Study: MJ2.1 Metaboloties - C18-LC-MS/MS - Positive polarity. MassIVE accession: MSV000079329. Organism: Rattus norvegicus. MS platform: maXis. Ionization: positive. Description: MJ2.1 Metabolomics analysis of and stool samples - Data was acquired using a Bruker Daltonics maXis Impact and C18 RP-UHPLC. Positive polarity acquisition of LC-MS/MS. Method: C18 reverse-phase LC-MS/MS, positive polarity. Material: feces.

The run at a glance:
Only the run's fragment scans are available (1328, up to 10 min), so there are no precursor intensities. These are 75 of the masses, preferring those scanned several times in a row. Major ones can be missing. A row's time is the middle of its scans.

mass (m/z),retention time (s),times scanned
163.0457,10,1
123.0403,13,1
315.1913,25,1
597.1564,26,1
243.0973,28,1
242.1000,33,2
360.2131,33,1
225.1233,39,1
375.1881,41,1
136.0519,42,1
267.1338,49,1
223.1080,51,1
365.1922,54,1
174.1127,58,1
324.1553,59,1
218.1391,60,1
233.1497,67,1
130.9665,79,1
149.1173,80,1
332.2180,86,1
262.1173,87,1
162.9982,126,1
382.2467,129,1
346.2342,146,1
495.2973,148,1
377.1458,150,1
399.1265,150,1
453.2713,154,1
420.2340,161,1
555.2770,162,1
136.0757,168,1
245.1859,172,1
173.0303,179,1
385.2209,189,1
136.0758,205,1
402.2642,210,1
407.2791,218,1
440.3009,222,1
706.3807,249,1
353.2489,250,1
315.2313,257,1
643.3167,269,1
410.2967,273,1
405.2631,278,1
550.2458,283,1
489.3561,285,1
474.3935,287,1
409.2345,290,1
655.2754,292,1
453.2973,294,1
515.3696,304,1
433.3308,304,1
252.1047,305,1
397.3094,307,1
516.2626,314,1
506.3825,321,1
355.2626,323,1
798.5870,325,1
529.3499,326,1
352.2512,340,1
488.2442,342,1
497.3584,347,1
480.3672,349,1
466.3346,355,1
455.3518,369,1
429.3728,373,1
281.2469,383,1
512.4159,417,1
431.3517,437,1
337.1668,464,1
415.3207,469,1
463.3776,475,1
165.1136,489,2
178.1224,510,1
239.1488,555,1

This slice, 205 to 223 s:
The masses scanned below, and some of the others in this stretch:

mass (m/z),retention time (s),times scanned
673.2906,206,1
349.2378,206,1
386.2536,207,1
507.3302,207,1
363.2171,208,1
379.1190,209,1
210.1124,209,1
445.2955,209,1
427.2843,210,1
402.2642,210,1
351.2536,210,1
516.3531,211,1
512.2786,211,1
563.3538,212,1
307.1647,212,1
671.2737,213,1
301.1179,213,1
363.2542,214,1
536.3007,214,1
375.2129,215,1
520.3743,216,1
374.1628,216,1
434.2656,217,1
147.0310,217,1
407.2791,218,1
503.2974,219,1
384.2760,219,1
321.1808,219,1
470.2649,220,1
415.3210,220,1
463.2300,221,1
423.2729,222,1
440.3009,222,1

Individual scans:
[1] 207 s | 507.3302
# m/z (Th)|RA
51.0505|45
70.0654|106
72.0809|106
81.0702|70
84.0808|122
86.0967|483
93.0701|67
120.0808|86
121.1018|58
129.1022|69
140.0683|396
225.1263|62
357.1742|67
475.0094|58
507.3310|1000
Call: Formula C28H41F3N4O ([M+H]+), rings plus double bonds: 9. No structure assigned.
Peak assignments: 70.0654: C4H8N+; 72.0809: C4H10N+; 81.0702: C6H9+; 84.0808: C5H10N+; 86.0967: C5H12N+; 120.0808: C8H10N+; 129.1022: C6H13N2O+; 140.0683: C5H9F3N+; 507.3310: precursor

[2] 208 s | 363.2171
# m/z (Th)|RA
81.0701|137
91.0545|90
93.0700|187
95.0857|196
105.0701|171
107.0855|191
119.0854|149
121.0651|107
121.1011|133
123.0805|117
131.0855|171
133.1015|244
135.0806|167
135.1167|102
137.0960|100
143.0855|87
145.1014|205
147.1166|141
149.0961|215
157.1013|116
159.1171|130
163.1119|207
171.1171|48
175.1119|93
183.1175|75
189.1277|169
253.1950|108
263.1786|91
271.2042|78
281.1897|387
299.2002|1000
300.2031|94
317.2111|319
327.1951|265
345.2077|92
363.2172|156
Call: Ion C21H31O5+, likely [M+H]+ of C21H30O5; structure open. Confidence 0.77.
Peak assignments: 81.0701: C6H9+; 91.0545: C7H7+; 93.0700: C7H9+; 95.0857: C7H11+; 105.0701: C8H9+; 107.0855: C8H11+; 119.0854: C9H11+; 121.0651: C8H9O+; 121.1011: C9H13+; 123.0805: C8H11O+; 131.0855: C10H11+; 133.1015: C10H13+; 135.0806: C9H11O+; 135.1167: C10H15+; 137.0960: C9H13O+; 143.0855: C11H11+; 145.1014: C11H13+; 147.1166: C11H15+; 149.0961: C10H13O+; 157.1013: C12H13+; 159.1171: C12H15+; 163.1119: C11H15O+; 171.1171: C13H15+ (loss of C8H16O5); 175.1119: C12H15O+ (loss of C9H16O4); 183.1175: C14H15+ (loss of C7H16O5); 189.1277: C13H17O+ (loss of C8H14O4); 253.1950: C19H25+ (loss of C2H6O5); 263.1786: C20H23+; 281.1897: C20H25O+; 299.2002: C20H27O2+ (loss of CH2O2 + H2O); 317.2111: C20H29O3+ (loss of CH2O2); 327.1951: C21H27O3+ (loss of 2 H2O); 345.2077: C21H29O4+ (loss of H2O); 363.2172: precursor

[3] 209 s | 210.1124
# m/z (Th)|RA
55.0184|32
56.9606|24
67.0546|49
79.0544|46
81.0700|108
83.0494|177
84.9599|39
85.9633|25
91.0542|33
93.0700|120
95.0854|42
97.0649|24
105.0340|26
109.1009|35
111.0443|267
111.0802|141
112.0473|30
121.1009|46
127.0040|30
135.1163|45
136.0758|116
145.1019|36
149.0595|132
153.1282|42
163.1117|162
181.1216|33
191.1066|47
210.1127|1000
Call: The ion is C11H16NO3+. Confidence 1.00.
Peak assignments: 55.0184: C3H3O+ (loss of C8H13NO2); 67.0546: C5H7+ (loss of C6H9NO3); 79.0544: C6H7+ (loss of C5H9NO3); 81.0700: C6H9+ (loss of C5H7NO3); 83.0494: C5H7O+ (loss of C6H9NO2); 91.0542: C7H7+ (loss of C4H9NO3); 93.0700: C7H9+ (loss of C4H7NO3); 95.0854: C7H11+ (loss of C4H5NO3); 97.0649: C6H9O+ (loss of C5H7NO2); 105.0340: C7H5O+ (loss of C4H11NO2); 109.1009: C8H13+ (loss of C3H3NO3); 111.0443: C6H7O2+ (loss of C5H9NO); 111.0802: C7H11O+ (loss of C4H5NO2); 121.1009: C9H13+ (loss of C2H3NO3); 135.1163: C10H15+ (loss of CHNO3); 136.0758: C8H10NO+ (loss of C3H6O2); 149.0595: C9H9O2+ (loss of C2H7NO); 210.1127: precursor

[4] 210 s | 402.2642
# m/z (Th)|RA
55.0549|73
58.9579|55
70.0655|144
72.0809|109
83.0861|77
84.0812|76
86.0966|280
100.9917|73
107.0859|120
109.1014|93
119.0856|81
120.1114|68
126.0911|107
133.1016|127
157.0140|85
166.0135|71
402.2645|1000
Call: Ion formula probably C24H36NO4+. Confidence 0.52.
Peak assignments: 55.0549: C4H7+; 70.0655: C4H8N+; 72.0809: C4H10N+; 83.0861: C6H11+; 84.0812: C5H10N+; 86.0966: C5H12N+; 107.0859: C8H11+; 109.1014: C8H13+; 119.0856: C9H11+; 126.0911: C7H12NO+; 133.1016: C10H13+; 166.0135: C7H4NO4+; 402.2645: precursor

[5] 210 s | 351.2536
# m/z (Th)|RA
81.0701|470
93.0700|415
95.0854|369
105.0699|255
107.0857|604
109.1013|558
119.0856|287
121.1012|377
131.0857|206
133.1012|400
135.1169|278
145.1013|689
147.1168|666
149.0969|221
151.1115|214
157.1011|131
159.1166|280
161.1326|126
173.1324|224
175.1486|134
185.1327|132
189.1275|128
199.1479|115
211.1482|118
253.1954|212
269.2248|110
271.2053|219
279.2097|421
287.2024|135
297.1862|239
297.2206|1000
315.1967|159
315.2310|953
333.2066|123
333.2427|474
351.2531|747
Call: Level 3: related to the [M+H]+ ion of a known compound, CC(CCC(=O)O)C1CCC2C3C(=O)C(O)C4CC(O)CCC4(C)C3CCC12C, with -C3H4O (-56.0262 Da). Formula C21H34O4, [M+H]+. Treat the relationship as a lead only.
Peak assignments: 81.0701: C6H9+; 93.0700: C7H9+; 95.0854: C7H11+; 105.0699: C8H9+; 107.0857: C8H11+; 109.1013: C8H13+; 119.0856: C9H11+; 121.1012: C9H13+; 131.0857: C10H11+; 133.1012: C10H13+; 135.1169: C10H15+; 145.1013: C11H13+; 147.1168: C11H15+; 157.1011: C12H13+; 159.1166: C12H15+ (loss of C9H20O4); 161.1326: C12H17+ (loss of C9H18O4); 173.1324: C13H17+ (loss of C8H18O4); 185.1327: C14H17+; 279.2097: C21H27+; 297.2206: C21H29O+ (loss of 3 H2O); 315.2310: C21H31O2+ (loss of 2 H2O); 333.2427: C21H33O3+ (loss of H2O); 351.2531: precursor

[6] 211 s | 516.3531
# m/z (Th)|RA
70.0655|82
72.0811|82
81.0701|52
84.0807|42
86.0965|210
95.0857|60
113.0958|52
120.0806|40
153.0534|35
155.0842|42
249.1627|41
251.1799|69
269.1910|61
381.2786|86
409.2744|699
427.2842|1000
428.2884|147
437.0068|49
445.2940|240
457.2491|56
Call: The ion is C27H50NO8+. Confidence 0.91. Likely class: Steroids and steroid derivatives.
Peak assignments: 81.0701: C6H9+; 95.0857: C7H11+; 113.0958: C7H13O+; 249.1627: C19H21+; 251.1799: C19H23+; 269.1910: C19H25O+; 381.2786: C26H37O2+; 427.2842: C27H39O4+; 445.2940: C27H41O5+

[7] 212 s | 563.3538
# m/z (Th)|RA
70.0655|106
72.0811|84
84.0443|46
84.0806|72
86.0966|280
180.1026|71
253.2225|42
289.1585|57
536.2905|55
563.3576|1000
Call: Fragments with one fitting formula: 86.0966 C5H12N+, 84.0806 C5H10N+, 84.0443 C4H6NO+, 72.0811 C4H10N+, 70.0655 C4H8N+. Tentative formulas, best first: C27H51N2O10+ 0.33. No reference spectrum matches.

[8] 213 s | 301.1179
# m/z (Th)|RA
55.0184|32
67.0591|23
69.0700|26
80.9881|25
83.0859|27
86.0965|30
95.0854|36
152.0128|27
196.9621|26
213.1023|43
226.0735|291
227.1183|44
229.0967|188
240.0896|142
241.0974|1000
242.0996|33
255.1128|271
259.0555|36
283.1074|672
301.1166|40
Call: The ion is C16H17N2O4+. Confidence 1.00.
Peak assignments: 213.1023: C13H13N2O+ (loss of C3H4O3); 226.0735: C13H10N2O2+•; 227.1183: C14H15N2O+ (loss of C2H2O3); 229.0967: C13H13N2O2+ (loss of C3H4O2); 240.0896: C14H12N2O2+•; 241.0974: C14H13N2O2+ (loss of C2H4O2); 255.1128: C15H15N2O2+ (loss of CH2O2); 283.1074: C16H15N2O3+ (loss of H2O); 301.1166: precursor

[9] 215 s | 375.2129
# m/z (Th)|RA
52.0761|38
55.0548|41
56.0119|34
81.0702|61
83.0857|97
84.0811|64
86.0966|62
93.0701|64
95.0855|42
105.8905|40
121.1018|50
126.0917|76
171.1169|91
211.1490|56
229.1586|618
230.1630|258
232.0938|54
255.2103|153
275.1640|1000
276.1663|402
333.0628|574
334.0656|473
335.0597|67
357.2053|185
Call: Ion formula probably C20H32NaO5+. Confidence 0.70.
Peak assignments: 55.0548: C4H7+; 81.0702: C6H9+; 83.0857: C6H11+; 93.0701: C7H9+; 95.0855: C7H11+; 121.1018: C9H13+; 171.1169: C13H15+; 229.1586: C16H21O+; 255.2103: C19H27+; 275.1640: C17H23O3+; 357.2053: C20H30NaO4+ (loss of H2O)

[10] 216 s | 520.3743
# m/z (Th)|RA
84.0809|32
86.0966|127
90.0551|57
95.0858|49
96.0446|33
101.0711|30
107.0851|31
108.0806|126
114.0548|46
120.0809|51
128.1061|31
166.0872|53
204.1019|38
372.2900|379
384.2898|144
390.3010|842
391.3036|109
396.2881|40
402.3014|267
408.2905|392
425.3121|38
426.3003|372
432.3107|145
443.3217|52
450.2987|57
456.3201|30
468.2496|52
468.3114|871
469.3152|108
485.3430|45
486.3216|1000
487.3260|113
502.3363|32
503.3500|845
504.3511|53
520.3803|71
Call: Ion formula probably C29H50N3O5+. Confidence 0.69.
Peak assignments: 86.0966: C5H12N+; 90.0551: C3H8NO2+; 95.0858: C7H11+; 108.0806: C7H10N+; 114.0548: C5H8NO2+; 120.0809: C8H10N+; 166.0872: C9H12NO2+; 372.2900: C24H38NO2+ (loss of C5H12N2O3); 384.2898: C25H38NO2+ (loss of C4H12N2O3); 390.3010: C24H40NO3+ (loss of C5H10N2O2); 402.3014: C25H40NO3+ (loss of C4H10N2O2); 408.2905: C27H38NO2+; 426.3003: C27H40NO3+; 432.3107: C26H42NO4+ (loss of C3H8N2O); 450.2987: C24H40N3O5+ (loss of C5H10); 503.3500: C29H47N2O5+ (loss of NH3); 520.3803: precursor

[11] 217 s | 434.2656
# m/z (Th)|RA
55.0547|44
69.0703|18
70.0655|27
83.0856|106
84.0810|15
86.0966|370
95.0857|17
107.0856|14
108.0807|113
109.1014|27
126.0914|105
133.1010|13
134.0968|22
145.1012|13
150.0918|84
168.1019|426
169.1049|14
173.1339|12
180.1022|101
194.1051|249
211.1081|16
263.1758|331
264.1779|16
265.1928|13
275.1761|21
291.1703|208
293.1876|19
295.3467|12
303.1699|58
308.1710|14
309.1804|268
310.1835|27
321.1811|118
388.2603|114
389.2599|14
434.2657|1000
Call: The ion is C23H36N3O5+. Confidence 0.98.
Peak assignments: 55.0547: C4H7+; 69.0703: C5H9+; 70.0655: C4H8N+; 83.0856: C6H11+; 86.0966: C5H12N+; 108.0807: C7H10N+; 109.1014: C8H13+; 126.0914: C7H12NO+; 134.0968: C9H12N+; 150.0918: C9H12NO+; 168.1019: C9H14NO2+; 180.1022: C10H14NO2+; 194.1051: C10H14N2O2+•; 263.1758: C15H23N2O2+ (loss of C8H13NO3); 275.1761: C16H23N2O2+ (loss of C7H13NO3); 291.1703: C16H23N2O3+ (loss of C7H13NO2); 293.1876: C16H25N2O3+ (loss of C7H11NO2); 303.1699: C17H23N2O3+ (loss of C6H13NO2); 309.1804: C16H25N2O4+ (loss of C7H11NO); 321.1811: C17H25N2O4+ (loss of C6H11NO); 388.2603: C22H34N3O3+ (loss of CH2O2); 434.2657: precursor

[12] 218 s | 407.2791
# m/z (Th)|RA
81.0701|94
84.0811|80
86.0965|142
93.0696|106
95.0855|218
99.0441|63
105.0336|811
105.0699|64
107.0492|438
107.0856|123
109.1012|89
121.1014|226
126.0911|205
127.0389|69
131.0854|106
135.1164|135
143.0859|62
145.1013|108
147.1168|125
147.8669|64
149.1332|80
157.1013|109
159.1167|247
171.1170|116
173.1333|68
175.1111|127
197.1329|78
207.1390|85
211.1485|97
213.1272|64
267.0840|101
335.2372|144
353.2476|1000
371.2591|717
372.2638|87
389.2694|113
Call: The ion is best explained as C24H39O5+.
Peak assignments: 81.0701: C6H9+; 93.0696: C7H9+; 95.0855: C7H11+; 99.0441: C5H7O2+; 105.0336: C7H5O+; 105.0699: C8H9+; 107.0492: C7H7O+; 107.0856: C8H11+; 109.1012: C8H13+; 121.1014: C9H13+; 127.0389: C6H7O3+; 131.0854: C10H11+; 135.1164: C10H15+; 143.0859: C11H11+; 145.1013: C11H13+; 147.1168: C11H15+; 149.1332: C11H17+; 157.1013: C12H13+; 159.1167: C12H15+; 171.1170: C13H15+; 173.1333: C13H17+; 175.1111: C12H15O+; 197.1329: C15H17+; 207.1390: C13H19O2+; 211.1485: C16H19+; 213.1272: C15H17O+; 335.2372: C24H31O+; 353.2476: C24H33O2+ (loss of 3 H2O); 371.2591: C24H35O3+ (loss of 2 H2O); 389.2694: C24H37O4+ (loss of H2O)

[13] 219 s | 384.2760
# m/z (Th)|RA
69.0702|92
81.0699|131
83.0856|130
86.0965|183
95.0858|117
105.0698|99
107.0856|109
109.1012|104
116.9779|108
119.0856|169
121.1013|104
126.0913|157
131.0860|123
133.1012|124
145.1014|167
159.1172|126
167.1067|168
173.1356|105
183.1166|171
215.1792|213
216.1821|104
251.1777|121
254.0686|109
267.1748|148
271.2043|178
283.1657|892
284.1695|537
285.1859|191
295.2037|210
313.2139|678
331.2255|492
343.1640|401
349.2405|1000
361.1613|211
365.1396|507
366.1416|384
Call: Neutral losses: H2O + NH3 to 349.2405. Fragments with one fitting formula: 159.1172 C12H15+, 145.1014 C11H13+, 133.1012 C10H13+, 131.0860 C10H11+, 121.1013 C9H13+, 119.0856 C9H11+, 109.1012 C8H13+, 107.0856 C8H11+, 105.0698 C8H9+, 95.0858 C7H11+, 86.0965 C5H12N+, 83.0856 C6H11+, 81.0699 C6H9+, 69.0702 C5H9+. Formula: undetermined. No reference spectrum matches.

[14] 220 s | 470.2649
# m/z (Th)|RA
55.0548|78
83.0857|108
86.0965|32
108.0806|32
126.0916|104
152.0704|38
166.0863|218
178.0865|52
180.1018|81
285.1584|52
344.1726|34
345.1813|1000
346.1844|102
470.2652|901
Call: The ion is C26H36N3O5+. Possibly formed in the source. Confidence 0.93.
Peak assignments: 55.0548: C4H7+; 83.0857: C6H11+; 126.0916: C7H12NO+; 166.0863: C9H12NO2+; 178.0865: C10H12NO2+; 180.1018: C10H14NO2+; 285.1584: C17H21N2O2+ (loss of C9H15NO3); 345.1813: C19H25N2O4+ (loss of C7H11NO); 470.2652: precursor

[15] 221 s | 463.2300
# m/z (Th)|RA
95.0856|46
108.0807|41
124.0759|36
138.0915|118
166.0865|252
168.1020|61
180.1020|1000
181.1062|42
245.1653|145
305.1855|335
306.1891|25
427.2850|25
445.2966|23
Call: Fragments with one fitting formula: 138.0915 C8H12NO+. Formula: undetermined. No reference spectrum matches.

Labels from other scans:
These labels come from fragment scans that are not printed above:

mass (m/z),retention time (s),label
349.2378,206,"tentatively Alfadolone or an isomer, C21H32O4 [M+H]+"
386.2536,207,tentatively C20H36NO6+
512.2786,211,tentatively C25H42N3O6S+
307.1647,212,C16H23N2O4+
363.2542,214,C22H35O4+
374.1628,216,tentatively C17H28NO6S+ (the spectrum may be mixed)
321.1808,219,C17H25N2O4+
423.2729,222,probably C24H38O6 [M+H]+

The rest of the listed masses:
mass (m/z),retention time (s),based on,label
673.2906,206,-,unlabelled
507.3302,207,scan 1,probably C28H41F3N4O [M+H]+
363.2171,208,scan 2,probably C21H30O5 [M+H]+
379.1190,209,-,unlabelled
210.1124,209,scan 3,C11H16NO3+
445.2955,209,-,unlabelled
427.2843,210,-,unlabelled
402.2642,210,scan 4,tentatively C24H36NO4+
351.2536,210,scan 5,probably C21H34O4 [M+H]+
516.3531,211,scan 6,C27H50NO8+
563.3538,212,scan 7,unlabelled
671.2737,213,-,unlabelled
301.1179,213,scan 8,C16H17N2O4+
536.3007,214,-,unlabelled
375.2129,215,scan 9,tentatively C20H32NaO5+
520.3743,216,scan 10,tentatively C29H50N3O5+
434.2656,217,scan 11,C23H36N3O5+
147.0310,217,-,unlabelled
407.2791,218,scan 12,C24H39O5+
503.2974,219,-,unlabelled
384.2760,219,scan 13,unlabelled
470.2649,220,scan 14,probably C26H36N3O5+
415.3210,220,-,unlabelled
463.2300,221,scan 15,unlabelled
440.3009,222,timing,probably [M+NH4]+ of the molecule that gives 423.2729 (C24H38O6)

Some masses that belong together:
- At 222 s, 2 masses probably come from one molecule, C24H38O6: 423.2729 [M+H]+ and 440.3009 [M+NH4]+.